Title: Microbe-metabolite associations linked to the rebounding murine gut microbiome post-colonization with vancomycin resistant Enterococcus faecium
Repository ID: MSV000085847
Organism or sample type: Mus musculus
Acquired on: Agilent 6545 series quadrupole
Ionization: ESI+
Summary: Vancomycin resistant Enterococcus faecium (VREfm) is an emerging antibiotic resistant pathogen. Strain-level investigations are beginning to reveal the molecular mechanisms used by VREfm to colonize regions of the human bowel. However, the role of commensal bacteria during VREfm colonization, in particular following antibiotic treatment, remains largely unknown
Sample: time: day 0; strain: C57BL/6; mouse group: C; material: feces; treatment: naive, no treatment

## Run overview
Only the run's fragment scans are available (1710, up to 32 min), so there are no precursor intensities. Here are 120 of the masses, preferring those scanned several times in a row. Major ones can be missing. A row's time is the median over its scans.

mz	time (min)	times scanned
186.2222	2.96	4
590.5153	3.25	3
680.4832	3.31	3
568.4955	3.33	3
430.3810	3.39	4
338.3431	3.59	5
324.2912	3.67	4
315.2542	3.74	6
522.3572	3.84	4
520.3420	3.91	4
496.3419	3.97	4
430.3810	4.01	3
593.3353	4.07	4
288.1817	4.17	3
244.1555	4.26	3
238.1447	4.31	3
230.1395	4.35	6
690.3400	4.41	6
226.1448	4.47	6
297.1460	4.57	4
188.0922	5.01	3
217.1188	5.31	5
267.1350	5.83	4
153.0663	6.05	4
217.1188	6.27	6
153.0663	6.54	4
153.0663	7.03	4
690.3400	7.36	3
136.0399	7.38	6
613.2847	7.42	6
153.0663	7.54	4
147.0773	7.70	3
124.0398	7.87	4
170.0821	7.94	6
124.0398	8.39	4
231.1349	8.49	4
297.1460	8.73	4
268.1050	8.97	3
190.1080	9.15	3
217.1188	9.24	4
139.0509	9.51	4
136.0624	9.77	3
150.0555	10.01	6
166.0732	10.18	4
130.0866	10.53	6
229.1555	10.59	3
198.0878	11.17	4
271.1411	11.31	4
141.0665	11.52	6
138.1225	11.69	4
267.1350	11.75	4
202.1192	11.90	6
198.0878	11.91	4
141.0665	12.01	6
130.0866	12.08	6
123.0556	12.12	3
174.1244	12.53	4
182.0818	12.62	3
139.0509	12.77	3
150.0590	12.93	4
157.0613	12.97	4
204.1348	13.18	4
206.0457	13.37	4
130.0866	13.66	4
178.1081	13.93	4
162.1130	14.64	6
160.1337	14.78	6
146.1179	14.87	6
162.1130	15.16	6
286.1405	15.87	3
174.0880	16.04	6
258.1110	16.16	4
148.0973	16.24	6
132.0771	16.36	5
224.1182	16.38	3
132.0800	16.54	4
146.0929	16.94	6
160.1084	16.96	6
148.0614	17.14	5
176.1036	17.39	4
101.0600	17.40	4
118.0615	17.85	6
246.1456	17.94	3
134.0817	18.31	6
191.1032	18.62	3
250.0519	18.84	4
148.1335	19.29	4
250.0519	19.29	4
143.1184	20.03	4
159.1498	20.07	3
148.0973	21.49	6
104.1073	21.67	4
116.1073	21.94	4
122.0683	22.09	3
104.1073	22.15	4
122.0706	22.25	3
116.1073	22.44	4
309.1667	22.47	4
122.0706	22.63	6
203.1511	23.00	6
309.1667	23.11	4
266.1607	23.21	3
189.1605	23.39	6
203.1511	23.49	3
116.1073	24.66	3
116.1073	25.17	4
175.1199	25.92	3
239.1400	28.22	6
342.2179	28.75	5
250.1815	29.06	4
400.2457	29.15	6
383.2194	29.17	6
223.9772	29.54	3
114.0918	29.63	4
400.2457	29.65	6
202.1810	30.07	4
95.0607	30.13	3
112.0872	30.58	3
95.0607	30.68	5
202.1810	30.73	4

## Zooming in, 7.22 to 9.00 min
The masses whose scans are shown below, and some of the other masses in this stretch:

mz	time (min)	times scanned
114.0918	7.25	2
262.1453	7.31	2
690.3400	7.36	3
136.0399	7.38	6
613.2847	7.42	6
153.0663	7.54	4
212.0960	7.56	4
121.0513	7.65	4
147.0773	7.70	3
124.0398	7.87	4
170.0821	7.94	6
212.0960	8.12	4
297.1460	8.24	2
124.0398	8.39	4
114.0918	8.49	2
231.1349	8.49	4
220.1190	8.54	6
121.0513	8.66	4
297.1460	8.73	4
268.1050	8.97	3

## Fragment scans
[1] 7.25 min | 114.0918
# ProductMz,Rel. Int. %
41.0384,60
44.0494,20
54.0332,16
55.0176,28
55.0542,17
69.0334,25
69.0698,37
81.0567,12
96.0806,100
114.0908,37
Likely Caprolactam, OC1=NCCCCC1 (C6H11NO, [M+H]+). Estimated probability 0.81.
Candidates for C6H11NO [M+H]+, with the chance of each:
- 0.81 Caprolactam, OC1=NCCCCC1
- 0.19 other
Peak assignments:
- 114.0908: precursor
- 96.0806: C6H10N+
- 69.0698: C5H9+
- 69.0334: C4H5O+
- 55.0542: C4H7+
- 55.0176: C3H3O+
- 54.0332: C3H4N+
- 44.0494: C2H6N+
- 41.0384: C3H5+

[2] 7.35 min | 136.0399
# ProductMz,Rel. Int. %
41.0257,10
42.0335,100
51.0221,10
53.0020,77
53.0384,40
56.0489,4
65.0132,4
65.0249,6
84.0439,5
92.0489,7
Tentative composition C7H6NO2+. Estimated probability 0.67.
Peak assignments:
- 92.0489: C6H6N+
- 53.0384: C4H5+
- 53.0020: C3HO+
- 51.0221: C4H3+

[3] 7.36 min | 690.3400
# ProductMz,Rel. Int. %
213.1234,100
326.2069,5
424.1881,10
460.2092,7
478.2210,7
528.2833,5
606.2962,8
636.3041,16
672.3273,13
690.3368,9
Likely formula C30H51N5O11S ([M+H]+, ion C30H52N5O11S+). A better scan would help confirm this. Estimated probability 0.85.
Candidates for C30H51N5O11S [M+H]+, with the chance of each:
- 0.16 CSCCC(NCC(=O)C(O)C(O)C(O)CO)C(=O)NC(C)C(=O)NC(CC(C)C)C(=O)N1CCCC1C(=O)N1CCCC1C(=O)O (in silico)
- 0.84 other
Peak assignments:
- 690.3368: precursor
- 672.3273: C30H50N5O10S+
- 636.3041: C30H46N5O8S+
- 606.2962: C29H44N5O7S+
- 460.2092: C20H34N3O7S+
- 424.1881: C20H30N3O5S+
- 326.2069: C16H28N3O4+
- 213.1234: C10H17N2O3+

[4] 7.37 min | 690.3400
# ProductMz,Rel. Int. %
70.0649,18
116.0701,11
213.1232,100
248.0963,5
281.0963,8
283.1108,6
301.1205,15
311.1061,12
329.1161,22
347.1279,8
Likely formula C30H51N5O11S ([M+H]+, ion C30H52N5O11S+). Estimated probability 0.86.
Candidates for C30H51N5O11S [M+H]+, with the chance of each:
- 0.20 CSCCC(NCC(=O)C(O)C(O)C(O)CO)C(=O)NC(C)C(=O)NC(CC(C)C)C(=O)N1CCCC1C(=O)N1CCCC1C(=O)O (in silico)
- 0.80 other
Peak assignments:
- 301.1205: C13H21N2O4S+
- 248.0963: C11H14N5S+
- 213.1232: C10H17N2O3+
- 116.0701: C5H10NO2+
- 70.0649: C4H8N+

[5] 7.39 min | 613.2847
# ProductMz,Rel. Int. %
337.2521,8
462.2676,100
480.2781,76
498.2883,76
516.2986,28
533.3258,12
[M+NH4]+ of C26H45NO10S2; a weak lead is 3-Sulfocholyltaurine, CC(CCC(=O)NCCS(=O)(=O)O)C1CCC2C3C(O)CC4CC(OS(=O)(=O)O)CCC4(C)C3CC(O)C12C or something close to it. Estimated probability 0.52.
Candidates for C26H45NO10S2 [M+NH4]+, with the chance of each:
- 0.20 3-Sulfocholyltaurine, CC(CCC(=O)NCCS(=O)(=O)O)C1CCC2C3C(O)CC4CC(OS(=O)(=O)O)CCC4(C)C3CC(O)C12C
- 0.10 CC(CCC(=O)NCCS(=O)(=O)O)C1CCC2C3C(OS(=O)(=O)O)CC4CC(O)CCC4(C)C3CC(O)C12C
- 0.04 CC(CCC(=O)NCCS(=O)(=O)O)C1CCC2C3C(OS(=O)(=O)O)C(O)C4CC(O)CCC4(C)C3CCC12C
- 0.66 other
Peak assignments:
- 533.3258: C26H49N2O7S+
- 516.2986: C26H46NO7S+
- 480.2781: C22H42NO10+
- 462.2676: C22H40NO9+

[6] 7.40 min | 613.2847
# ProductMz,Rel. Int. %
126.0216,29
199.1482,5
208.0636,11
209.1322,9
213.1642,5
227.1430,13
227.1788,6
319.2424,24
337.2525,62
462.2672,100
The ion is C26H49N2O10S2+. Estimated probability 0.99. Likely class: Steroids and steroid derivatives.
Peak assignments:
- 337.2525: C24H33O+
- 319.2424: C24H31+
- 227.1788: C17H23+
- 227.1430: C16H19O+
- 213.1642: C16H21+
- 208.0636: C7H14NO4S+
- 199.1482: C15H19+
- 126.0216: C2H8NO3S+

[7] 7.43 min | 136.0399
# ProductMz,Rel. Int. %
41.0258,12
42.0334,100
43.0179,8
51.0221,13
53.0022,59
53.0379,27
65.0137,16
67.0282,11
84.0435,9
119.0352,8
Tentative composition C7H6NO2+.

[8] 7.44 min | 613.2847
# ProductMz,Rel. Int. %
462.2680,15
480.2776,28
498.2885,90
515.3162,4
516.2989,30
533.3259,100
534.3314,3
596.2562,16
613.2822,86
[M+NH4]+ of C26H45NO10S2; a weak lead is 3-Sulfocholyltaurine, CC(CCC(=O)NCCS(=O)(=O)O)C1CCC2C3C(O)CC4CC(OS(=O)(=O)O)CCC4(C)C3CC(O)C12C or something close to it. Estimated probability 0.52.
Candidates for C26H45NO10S2 [M+NH4]+, with the chance of each:
- 0.19 3-Sulfocholyltaurine, CC(CCC(=O)NCCS(=O)(=O)O)C1CCC2C3C(O)CC4CC(OS(=O)(=O)O)CCC4(C)C3CC(O)C12C
- 0.10 CC(CCC(=O)NCCS(=O)(=O)O)C1CCC2C3C(OS(=O)(=O)O)CC4CC(O)CCC4(C)C3CC(O)C12C
- 0.04 CC(CCC(=O)NCCS(=O)(=O)O)C1CCC2C3C(OS(=O)(=O)O)C(O)C4CC(O)CCC4(C)C3CCC12C
- 0.67 other
Peak assignments:
- 613.2822: precursor
- 596.2562: C26H46NO10S2+
- 533.3259: C26H49N2O7S+
- 516.2989: C26H46NO7S+
- 462.2680: C22H40NO9+

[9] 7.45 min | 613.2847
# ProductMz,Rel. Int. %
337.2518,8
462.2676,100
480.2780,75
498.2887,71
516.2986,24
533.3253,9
[M+NH4]+ of C26H45NO10S2; a weak lead is 3-Sulfocholyltaurine, CC(CCC(=O)NCCS(=O)(=O)O)C1CCC2C3C(O)CC4CC(OS(=O)(=O)O)CCC4(C)C3CC(O)C12C or something close to it. Estimated probability 0.52. Likely class: Steroids and steroid derivatives.
Candidates for C26H45NO10S2 [M+NH4]+, with the chance of each:
- 0.20 3-Sulfocholyltaurine, CC(CCC(=O)NCCS(=O)(=O)O)C1CCC2C3C(O)CC4CC(OS(=O)(=O)O)CCC4(C)C3CC(O)C12C
- 0.10 CC(CCC(=O)NCCS(=O)(=O)O)C1CCC2C3C(OS(=O)(=O)O)CC4CC(O)CCC4(C)C3CC(O)C12C
- 0.04 CC(CCC(=O)NCCS(=O)(=O)O)C1CCC2C3C(OS(=O)(=O)O)C(O)C4CC(O)CCC4(C)C3CCC12C
- 0.66 other
Peak assignments:
- 533.3253: C26H49N2O7S+
- 516.2986: C26H46NO7S+
- 480.2780: C22H42NO10+
- 462.2676: C22H40NO9+

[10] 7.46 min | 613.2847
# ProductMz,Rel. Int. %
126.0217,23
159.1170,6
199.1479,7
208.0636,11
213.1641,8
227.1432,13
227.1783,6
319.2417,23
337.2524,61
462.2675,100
[M+NH4]+ of C26H45NO10S2; a weak lead is 3-Sulfocholyltaurine, CC(CCC(=O)NCCS(=O)(=O)O)C1CCC2C3C(O)CC4CC(OS(=O)(=O)O)CCC4(C)C3CC(O)C12C or something close to it. Estimated probability 0.53. Likely class: Steroids and steroid derivatives.
Candidates for C26H45NO10S2 [M+NH4]+, with the chance of each:
- 0.30 3-Sulfocholyltaurine, CC(CCC(=O)NCCS(=O)(=O)O)C1CCC2C3C(O)CC4CC(OS(=O)(=O)O)CCC4(C)C3CC(O)C12C
- 0.10 CC(CCC(=O)NCCS(=O)(=O)O)C1CCC2C3C(OS(=O)(=O)O)CC4CC(O)CCC4(C)C3CC(O)C12C
- 0.60 other
Peak assignments:
- 462.2675: C22H40NO9+
- 337.2524: C24H33O+
- 227.1783: C17H23+
- 227.1432: C16H19O+
- 213.1641: C16H21+
- 208.0636: C7H14NO4S+
- 199.1479: C15H19+
- 159.1170: C12H15+
- 126.0217: C2H8NO3S+

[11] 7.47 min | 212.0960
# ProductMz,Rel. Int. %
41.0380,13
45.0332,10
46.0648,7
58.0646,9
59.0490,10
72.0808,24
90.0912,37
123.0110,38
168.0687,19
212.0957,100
The ion is C7H18NO4S+. Estimated probability 1.00. Likely class: Organic sulfonic acids and derivatives.
Peak assignments:
- 212.0957: precursor
- 168.0687: C5H14NO3S+
- 123.0110: C3H7O3S+
- 90.0912: C4H12NO+
- 72.0808: C4H10N+
- 59.0490: C3H7O+
- 58.0646: C3H8N+
- 46.0648: C2H8N+
- 45.0332: C2H5O+
- 41.0380: C3H5+

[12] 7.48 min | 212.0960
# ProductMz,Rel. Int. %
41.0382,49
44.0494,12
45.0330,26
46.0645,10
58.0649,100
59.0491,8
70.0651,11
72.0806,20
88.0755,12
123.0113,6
Likely C[N+](C)(CCO)CCCS(=O)(=O)[O-] (C7H18NO4S, [M]+). Estimated probability 0.81. Likely class: Organic sulfonic acids and derivatives.
Candidates for C7H17NO4S [M]+, with the chance of each:
- 0.81 C[N+](C)(CCO)CCCS(=O)(=O)[O-]
- 0.19 other
Peak assignments:
- 123.0113: C3H7O3S+
- 88.0755: C4H10NO+
- 72.0806: C4H10N+
- 70.0651: C4H8N+
- 59.0491: C3H7O+
- 58.0649: C3H8N+ dimethyliminium
- 46.0645: C2H8N+
- 45.0330: C2H5O+
- 44.0494: C2H6N+
- 41.0382: C3H5+

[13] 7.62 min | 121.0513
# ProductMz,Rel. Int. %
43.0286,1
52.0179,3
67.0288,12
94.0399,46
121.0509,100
Likely Purine, c1ncc2nc[nH]c2n1 (C5H4N4, [M+H]+). Estimated probability 0.86.
Candidates for C5H4N4 [M+H]+, with the chance of each:
- 0.86 Purine, c1ncc2nc[nH]c2n1
- 0.14 other
Peak assignments:
- 121.0509: precursor
- 94.0399: C4H4N3+
- 67.0288: C3H3N2+
- 52.0179: C3H2N+

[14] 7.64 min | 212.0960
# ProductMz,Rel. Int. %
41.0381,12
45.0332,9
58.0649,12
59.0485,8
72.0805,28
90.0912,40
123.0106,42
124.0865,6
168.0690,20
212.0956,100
The ion is C7H18NO4S+. Estimated probability 1.00. Likely class: Organic sulfonic acids and derivatives.
Peak assignments:
- 212.0956: precursor
- 168.0690: C5H14NO3S+
- 123.0106: C3H7O3S+
- 90.0912: C4H12NO+
- 72.0805: C4H10N+
- 59.0485: C3H7O+
- 58.0649: C3H8N+
- 45.0332: C2H5O+
- 41.0381: C3H5+

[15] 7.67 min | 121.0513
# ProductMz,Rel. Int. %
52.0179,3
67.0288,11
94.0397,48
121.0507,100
Likely Purine, c1ncc2nc[nH]c2n1 (C5H4N4, [M+H]+). Estimated probability 0.86.
Candidates for C5H4N4 [M+H]+, with the chance of each:
- 0.86 Purine, c1ncc2nc[nH]c2n1
- 0.14 other
Peak assignments:
- 121.0507: precursor
- 94.0397: C4H4N3+
- 67.0288: C3H3N2+
- 52.0179: C3H2N+

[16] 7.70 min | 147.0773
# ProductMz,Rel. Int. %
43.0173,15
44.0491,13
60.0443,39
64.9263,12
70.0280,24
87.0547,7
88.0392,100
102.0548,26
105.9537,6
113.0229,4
Tentative composition C5H11N2O3+. A better scan would help confirm this. Estimated probability 0.76.
Peak assignments:
- 102.0548: C4H8NO2+
- 88.0392: C3H6NO2+
- 87.0547: C3H7N2O+
- 70.0280: C3H4NO+
- 60.0443: C2H6NO+
- 44.0491: C2H6N+
- 43.0173: C2H3O+

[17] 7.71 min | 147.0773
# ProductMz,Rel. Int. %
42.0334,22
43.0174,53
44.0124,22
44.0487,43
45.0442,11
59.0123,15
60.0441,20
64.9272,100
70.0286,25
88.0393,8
Likely formula C5H10N2O3 ([M+H]+, ion C5H11N2O3+). Estimated probability 0.73.
Peak assignments:
- 88.0393: C3H6NO2+
- 70.0286: C3H4NO+
- 60.0441: C2H6NO+
- 59.0123: C2H3O2+
- 44.0487: C2H6N+
- 44.0124: CH2NO+
- 43.0174: C2H3O+
- 42.0334: C2H4N+

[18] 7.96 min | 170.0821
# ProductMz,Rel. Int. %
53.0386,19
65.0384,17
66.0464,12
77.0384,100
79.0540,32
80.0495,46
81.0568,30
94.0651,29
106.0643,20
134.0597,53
Level 3: C8H11NO3 | [M+H]+ | pyridoxine or isomer | Cc1ncc(CO)c(CO)c1O. Belongs to Organoheterocyclic compounds / Pyridines and derivatives.
Peak assignments:
- 106.0643: C7H8N+
- 94.0651: C6H8N+
- 80.0495: C5H6N+
- 79.0540: C6H7+
- 77.0384: C6H5+
- 65.0384: C5H5+
- 53.0386: C4H5+

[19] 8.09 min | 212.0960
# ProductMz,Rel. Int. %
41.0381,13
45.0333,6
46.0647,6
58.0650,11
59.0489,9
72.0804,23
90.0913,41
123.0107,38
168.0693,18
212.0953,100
The ion is C7H18NO4S+. Estimated probability 1.00. Likely class: Organic sulfonic acids and derivatives.
Peak assignments:
- 212.0953: precursor
- 168.0693: C5H14NO3S+
- 123.0107: C3H7O3S+
- 90.0913: C4H12NO+
- 72.0804: C4H10N+
- 59.0489: C3H7O+
- 58.0650: C3H8N+
- 46.0647: C2H8N+
- 45.0333: C2H5O+
- 41.0381: C3H5+

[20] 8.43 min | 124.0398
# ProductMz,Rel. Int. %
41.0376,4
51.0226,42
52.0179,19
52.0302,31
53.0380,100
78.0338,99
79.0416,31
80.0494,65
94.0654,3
nicotinic acid, C6H5NO2, [M+H]+, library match (level 2). SMILES O=C(O)c1cccnc1 Could also be Isonicotinic acid (O=C(O)c1ccncc1). Class: Organoheterocyclic compounds > Pyridines and derivatives.
Peak assignments:
- 80.0494: C5H6N+
- 79.0416: C5H5N+•
- 78.0338: C5H4N+
- 53.0380: C4H5+
- 52.0179: C3H2N+
- 51.0226: C4H3+

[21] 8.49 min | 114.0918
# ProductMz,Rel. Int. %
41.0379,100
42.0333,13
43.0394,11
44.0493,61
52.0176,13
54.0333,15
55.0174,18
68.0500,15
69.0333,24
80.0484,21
Likely formula C6H11NO ([M+H]+, ion C6H12NO+). Estimated probability 0.96.
Candidates for C6H11NO [M+H]+, with the chance of each:
- 0.08 Caprolactam, OC1=NCCCCC1
- 0.03 CC=CC(=O)C(C)N (in silico)
- 0.89 other
Peak assignments:
- 80.0484: C5H6N+
- 69.0333: C4H5O+
- 68.0500: C4H6N+
- 55.0174: C3H3O+
- 54.0333: C3H4N+
- 52.0176: C3H2N+
- 44.0493: C2H6N+
- 42.0333: C2H4N+
- 41.0379: C3H5+

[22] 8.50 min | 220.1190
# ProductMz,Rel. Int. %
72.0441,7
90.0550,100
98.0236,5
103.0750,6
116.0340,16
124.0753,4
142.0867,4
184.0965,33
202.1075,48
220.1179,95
Neutral formula C9H17NO5 ([M+H]+); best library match pantothenic acid, SMILES CC(C)(CO)C(O)C(=O)NCCC(=O)O.
Peak assignments:
- 220.1179: precursor
- 202.1075: C9H16NO4+
- 184.0965: C9H14NO3+
- 142.0867: C7H12NO2+
- 124.0753: C7H10NO+
- 116.0340: C4H6NO3+ (piece *C(=O)NCCC(=O)O)
- 103.0750: C5H11O2+ (piece *C(O)C(C)(C)CO)
- 98.0236: C4H4NO2+
- 90.0550: C3H8NO2+
- 72.0441: C3H6NO+

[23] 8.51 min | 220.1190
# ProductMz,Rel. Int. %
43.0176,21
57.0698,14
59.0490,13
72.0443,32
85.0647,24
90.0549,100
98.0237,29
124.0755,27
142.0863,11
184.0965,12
C9H17NO5, seen as [M+H]+. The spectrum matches pantothenic acid, CC(C)(CO)C(O)C(=O)NCCC(=O)O (MSI level 2). Class: Organooxygen compounds.
Peak assignments:
- 184.0965: C9H14NO3+
- 142.0863: C7H12NO2+
- 124.0755: C7H10NO+
- 98.0237: C4H4NO2+
- 90.0549: C3H8NO2+
- 85.0647: C5H9O+
- 72.0443: C3H6NO+
- 59.0490: C3H7O+
- 57.0698: C4H9+
- 43.0176: C2H3O+

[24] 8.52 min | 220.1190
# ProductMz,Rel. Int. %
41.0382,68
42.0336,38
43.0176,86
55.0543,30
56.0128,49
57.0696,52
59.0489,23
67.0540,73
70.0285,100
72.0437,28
Level 2: pantothenic acid | C9H17NO5 | [M+H]+ | CC(C)(CO)C(O)C(=O)NCCC(=O)O. Compound class: Organic oxygen compounds > Organooxygen compounds.
Peak assignments:
- 72.0437: C3H6NO+
- 70.0285: C3H4NO+
- 67.0540: C5H7+
- 59.0489: C3H7O+
- 57.0696: C4H9+
- 56.0128: C2H2NO+
- 55.0543: C4H7+
- 43.0176: C2H3O+
- 42.0336: C2H4N+
- 41.0382: C3H5+

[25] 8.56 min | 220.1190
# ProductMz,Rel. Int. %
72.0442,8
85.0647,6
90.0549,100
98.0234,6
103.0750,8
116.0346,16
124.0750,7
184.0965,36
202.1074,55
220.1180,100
[M+H]+ of pantothenic acid (C9H17NO5); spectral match. CC(C)(CO)C(O)C(=O)NCCC(=O)O.
Peak assignments:
- 220.1180: precursor
- 202.1074: C9H16NO4+
- 184.0965: C9H14NO3+
- 124.0750: C7H10NO+
- 116.0346: C4H6NO3+ (piece *C(=O)NCCC(=O)O)
- 103.0750: C5H11O2+ (piece *C(O)C(C)(C)CO)
- 98.0234: C4H4NO2+
- 90.0549: C3H8NO2+
- 85.0647: C5H9O+
- 72.0442: C3H6NO+

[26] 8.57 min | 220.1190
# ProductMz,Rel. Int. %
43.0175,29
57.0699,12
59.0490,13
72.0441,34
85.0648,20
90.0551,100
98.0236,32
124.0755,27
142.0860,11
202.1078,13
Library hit: pantothenic acid; C9H17NO5; [M+H]+; CC(C)(CO)C(O)C(=O)NCCC(=O)O. (Organic oxygen compounds / Organooxygen compounds).
Peak assignments:
- 202.1078: C9H16NO4+
- 142.0860: C7H12NO2+
- 124.0755: C7H10NO+
- 98.0236: C4H4NO2+
- 90.0551: C3H8NO2+
- 85.0648: C5H9O+
- 72.0441: C3H6NO+
- 59.0490: C3H7O+
- 57.0699: C4H9+
- 43.0175: C2H3O+

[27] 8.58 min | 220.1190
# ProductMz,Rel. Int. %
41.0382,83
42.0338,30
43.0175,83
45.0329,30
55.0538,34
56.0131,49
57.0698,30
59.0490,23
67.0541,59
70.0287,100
Putatively pantothenic acid (C9H17NO5, [M+H]+): CC(C)(CO)C(O)C(=O)NCCC(=O)O Isomers are not excluded.
Peak assignments:
- 70.0287: C3H4NO+
- 67.0541: C5H7+
- 59.0490: C3H7O+
- 57.0698: C4H9+
- 56.0131: C2H2NO+
- 55.0538: C4H7+
- 45.0329: C2H5O+
- 43.0175: C2H3O+
- 42.0338: C2H4N+
- 41.0382: C3H5+

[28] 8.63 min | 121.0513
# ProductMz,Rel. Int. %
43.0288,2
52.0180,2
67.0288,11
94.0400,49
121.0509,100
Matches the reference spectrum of Purine. Formula C5H4N4, ion [M+H]+, structure c1ncc2nc[nH]c2n1.
Peak assignments:
- 121.0509: precursor
- 94.0400: C4H4N3+
- 67.0288: C3H3N2+
- 52.0180: C3H2N+

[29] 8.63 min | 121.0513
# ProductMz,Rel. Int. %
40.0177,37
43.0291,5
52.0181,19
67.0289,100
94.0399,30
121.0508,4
Level 2: Purine | C5H4N4 | [M+H]+ | [nH]1cnc2cncnc12.
Peak assignments:
- 121.0508: precursor
- 94.0399: C4H4N3+
- 67.0289: C3H3N2+
- 52.0181: C3H2N+
- 40.0177: C2H2N+

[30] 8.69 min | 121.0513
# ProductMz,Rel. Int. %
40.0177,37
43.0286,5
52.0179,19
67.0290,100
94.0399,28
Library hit: Purine; C5H4N4; [M+H]+; c1ncc2nc[nH]c2n1.
Peak assignments:
- 94.0399: C4H4N3+
- 67.0290: C3H3N2+
- 52.0179: C3H2N+
- 40.0177: C2H2N+

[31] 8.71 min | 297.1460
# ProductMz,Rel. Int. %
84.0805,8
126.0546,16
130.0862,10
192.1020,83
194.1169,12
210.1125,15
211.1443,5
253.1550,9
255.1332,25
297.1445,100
Likely formula C14H20N2O5 ([M+H]+, ion C14H21N2O5+). Estimated probability 0.97.
Candidates for C14H20N2O5 [M+H]+, with the chance of each:
- 0.07 CC(=O)NC(CCCCn1cc(O)c(=O)cc1C)C(=O)O (in silico)
- 0.05 CC(=O)NC(CCCCn1ccc(=O)c(O)c1C)C(=O)O (in silico)
- 0.04 CC(=O)NC(CCCCNCC(=O)c1ccco1)C(=O)O (in silico)
- 0.84 other
Peak assignments:
- 297.1445: precursor
- 255.1332: C12H19N2O4+
- 253.1550: C13H21N2O3+
- 211.1443: C11H19N2O2+
- 210.1125: C11H16NO3+
- 194.1169: C11H16NO2+
- 192.1020: C11H14NO2+
- 130.0862: C6H12NO2+
- 126.0546: C6H8NO2+
- 84.0805: C5H10N+

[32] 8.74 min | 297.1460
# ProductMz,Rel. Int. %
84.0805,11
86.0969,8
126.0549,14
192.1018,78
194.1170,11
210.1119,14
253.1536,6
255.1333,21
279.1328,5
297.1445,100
Likely formula C14H20N2O5 ([M+H]+, ion C14H21N2O5+). Estimated probability 0.97. Likely class: Carboxylic acids and derivatives.
Candidates for C14H20N2O5 [M+H]+, with the chance of each:
- 0.07 CC(=O)NC(CCCCn1cc(O)c(=O)cc1C)C(=O)O (in silico)
- 0.05 CC(=O)NC(CCCCn1ccc(=O)c(O)c1C)C(=O)O (in silico)
- 0.04 CC(=O)NC(CCCCNCC(=O)c1ccco1)C(=O)O (in silico)
- 0.84 other
Peak assignments:
- 297.1445: precursor
- 279.1328: C14H19N2O4+
- 255.1333: C12H19N2O4+
- 253.1536: C13H21N2O3+
- 210.1119: C11H16NO3+
- 194.1170: C11H16NO2+
- 192.1018: C11H14NO2+
- 126.0549: C6H8NO2+
- 86.0969: C5H12N+
- 84.0805: C5H10N+

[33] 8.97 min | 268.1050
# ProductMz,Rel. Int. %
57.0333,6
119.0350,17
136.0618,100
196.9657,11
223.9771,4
Adenosine, C10H13N5O4, [M+H]+, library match (level 2). SMILES Nc1ncnc2c1ncn2C1OC(CO)C(O)C1O.
Peak assignments:
- 136.0618: C5H6N5+ protonated adenine
- 119.0350: C5H3N4+
- 57.0333: C3H5O+

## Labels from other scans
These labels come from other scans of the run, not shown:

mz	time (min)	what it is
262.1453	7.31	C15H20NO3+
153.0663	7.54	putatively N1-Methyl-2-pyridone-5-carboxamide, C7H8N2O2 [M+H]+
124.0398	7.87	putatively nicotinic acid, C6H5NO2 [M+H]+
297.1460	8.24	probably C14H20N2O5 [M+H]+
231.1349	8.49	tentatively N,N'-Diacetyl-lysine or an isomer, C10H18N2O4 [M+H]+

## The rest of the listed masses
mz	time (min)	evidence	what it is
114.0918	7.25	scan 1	likely Caprolactam, C6H11NO [M+H]+, usually a lab contaminant
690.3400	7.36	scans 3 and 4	probably C30H51N5O11S [M+H]+
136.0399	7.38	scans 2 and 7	tentatively C7H6NO2+
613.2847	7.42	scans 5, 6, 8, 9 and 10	tentatively 3-Sulfocholyltaurine or an isomer, C26H45NO10S2 [M+NH4]+
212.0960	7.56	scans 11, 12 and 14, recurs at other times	likely C[N+](C)(CCO)CCCS(=O)(=O)[O-], C7H18NO4S [M]+, usually a lab contaminant (perhaps background, or a peak's tail)
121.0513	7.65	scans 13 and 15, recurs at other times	likely Purine, C5H4N4 [M+H]+ (perhaps background, or a peak's tail)
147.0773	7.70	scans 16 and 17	probably C5H10N2O3 [M+H]+
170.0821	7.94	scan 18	tentatively pyridoxine or an isomer, C8H11NO3 [M+H]+
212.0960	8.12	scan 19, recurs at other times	C7H18NO4S+ (perhaps background, or a peak's tail)
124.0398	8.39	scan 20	putatively nicotinic acid or an isomer, C6H5NO2 [M+H]+
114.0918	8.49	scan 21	probably C6H11NO [M+H]+
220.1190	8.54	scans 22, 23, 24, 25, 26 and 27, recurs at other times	putatively pantothenic acid, C9H17NO5 [M+H]+ (perhaps background, or a peak's tail)
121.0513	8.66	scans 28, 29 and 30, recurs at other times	putatively Purine, C5H4N4 [M+H]+ (perhaps background, or a peak's tail)
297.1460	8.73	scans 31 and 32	probably C14H20N2O5 [M+H]+
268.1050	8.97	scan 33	putatively Adenosine, C10H13N5O4 [M+H]+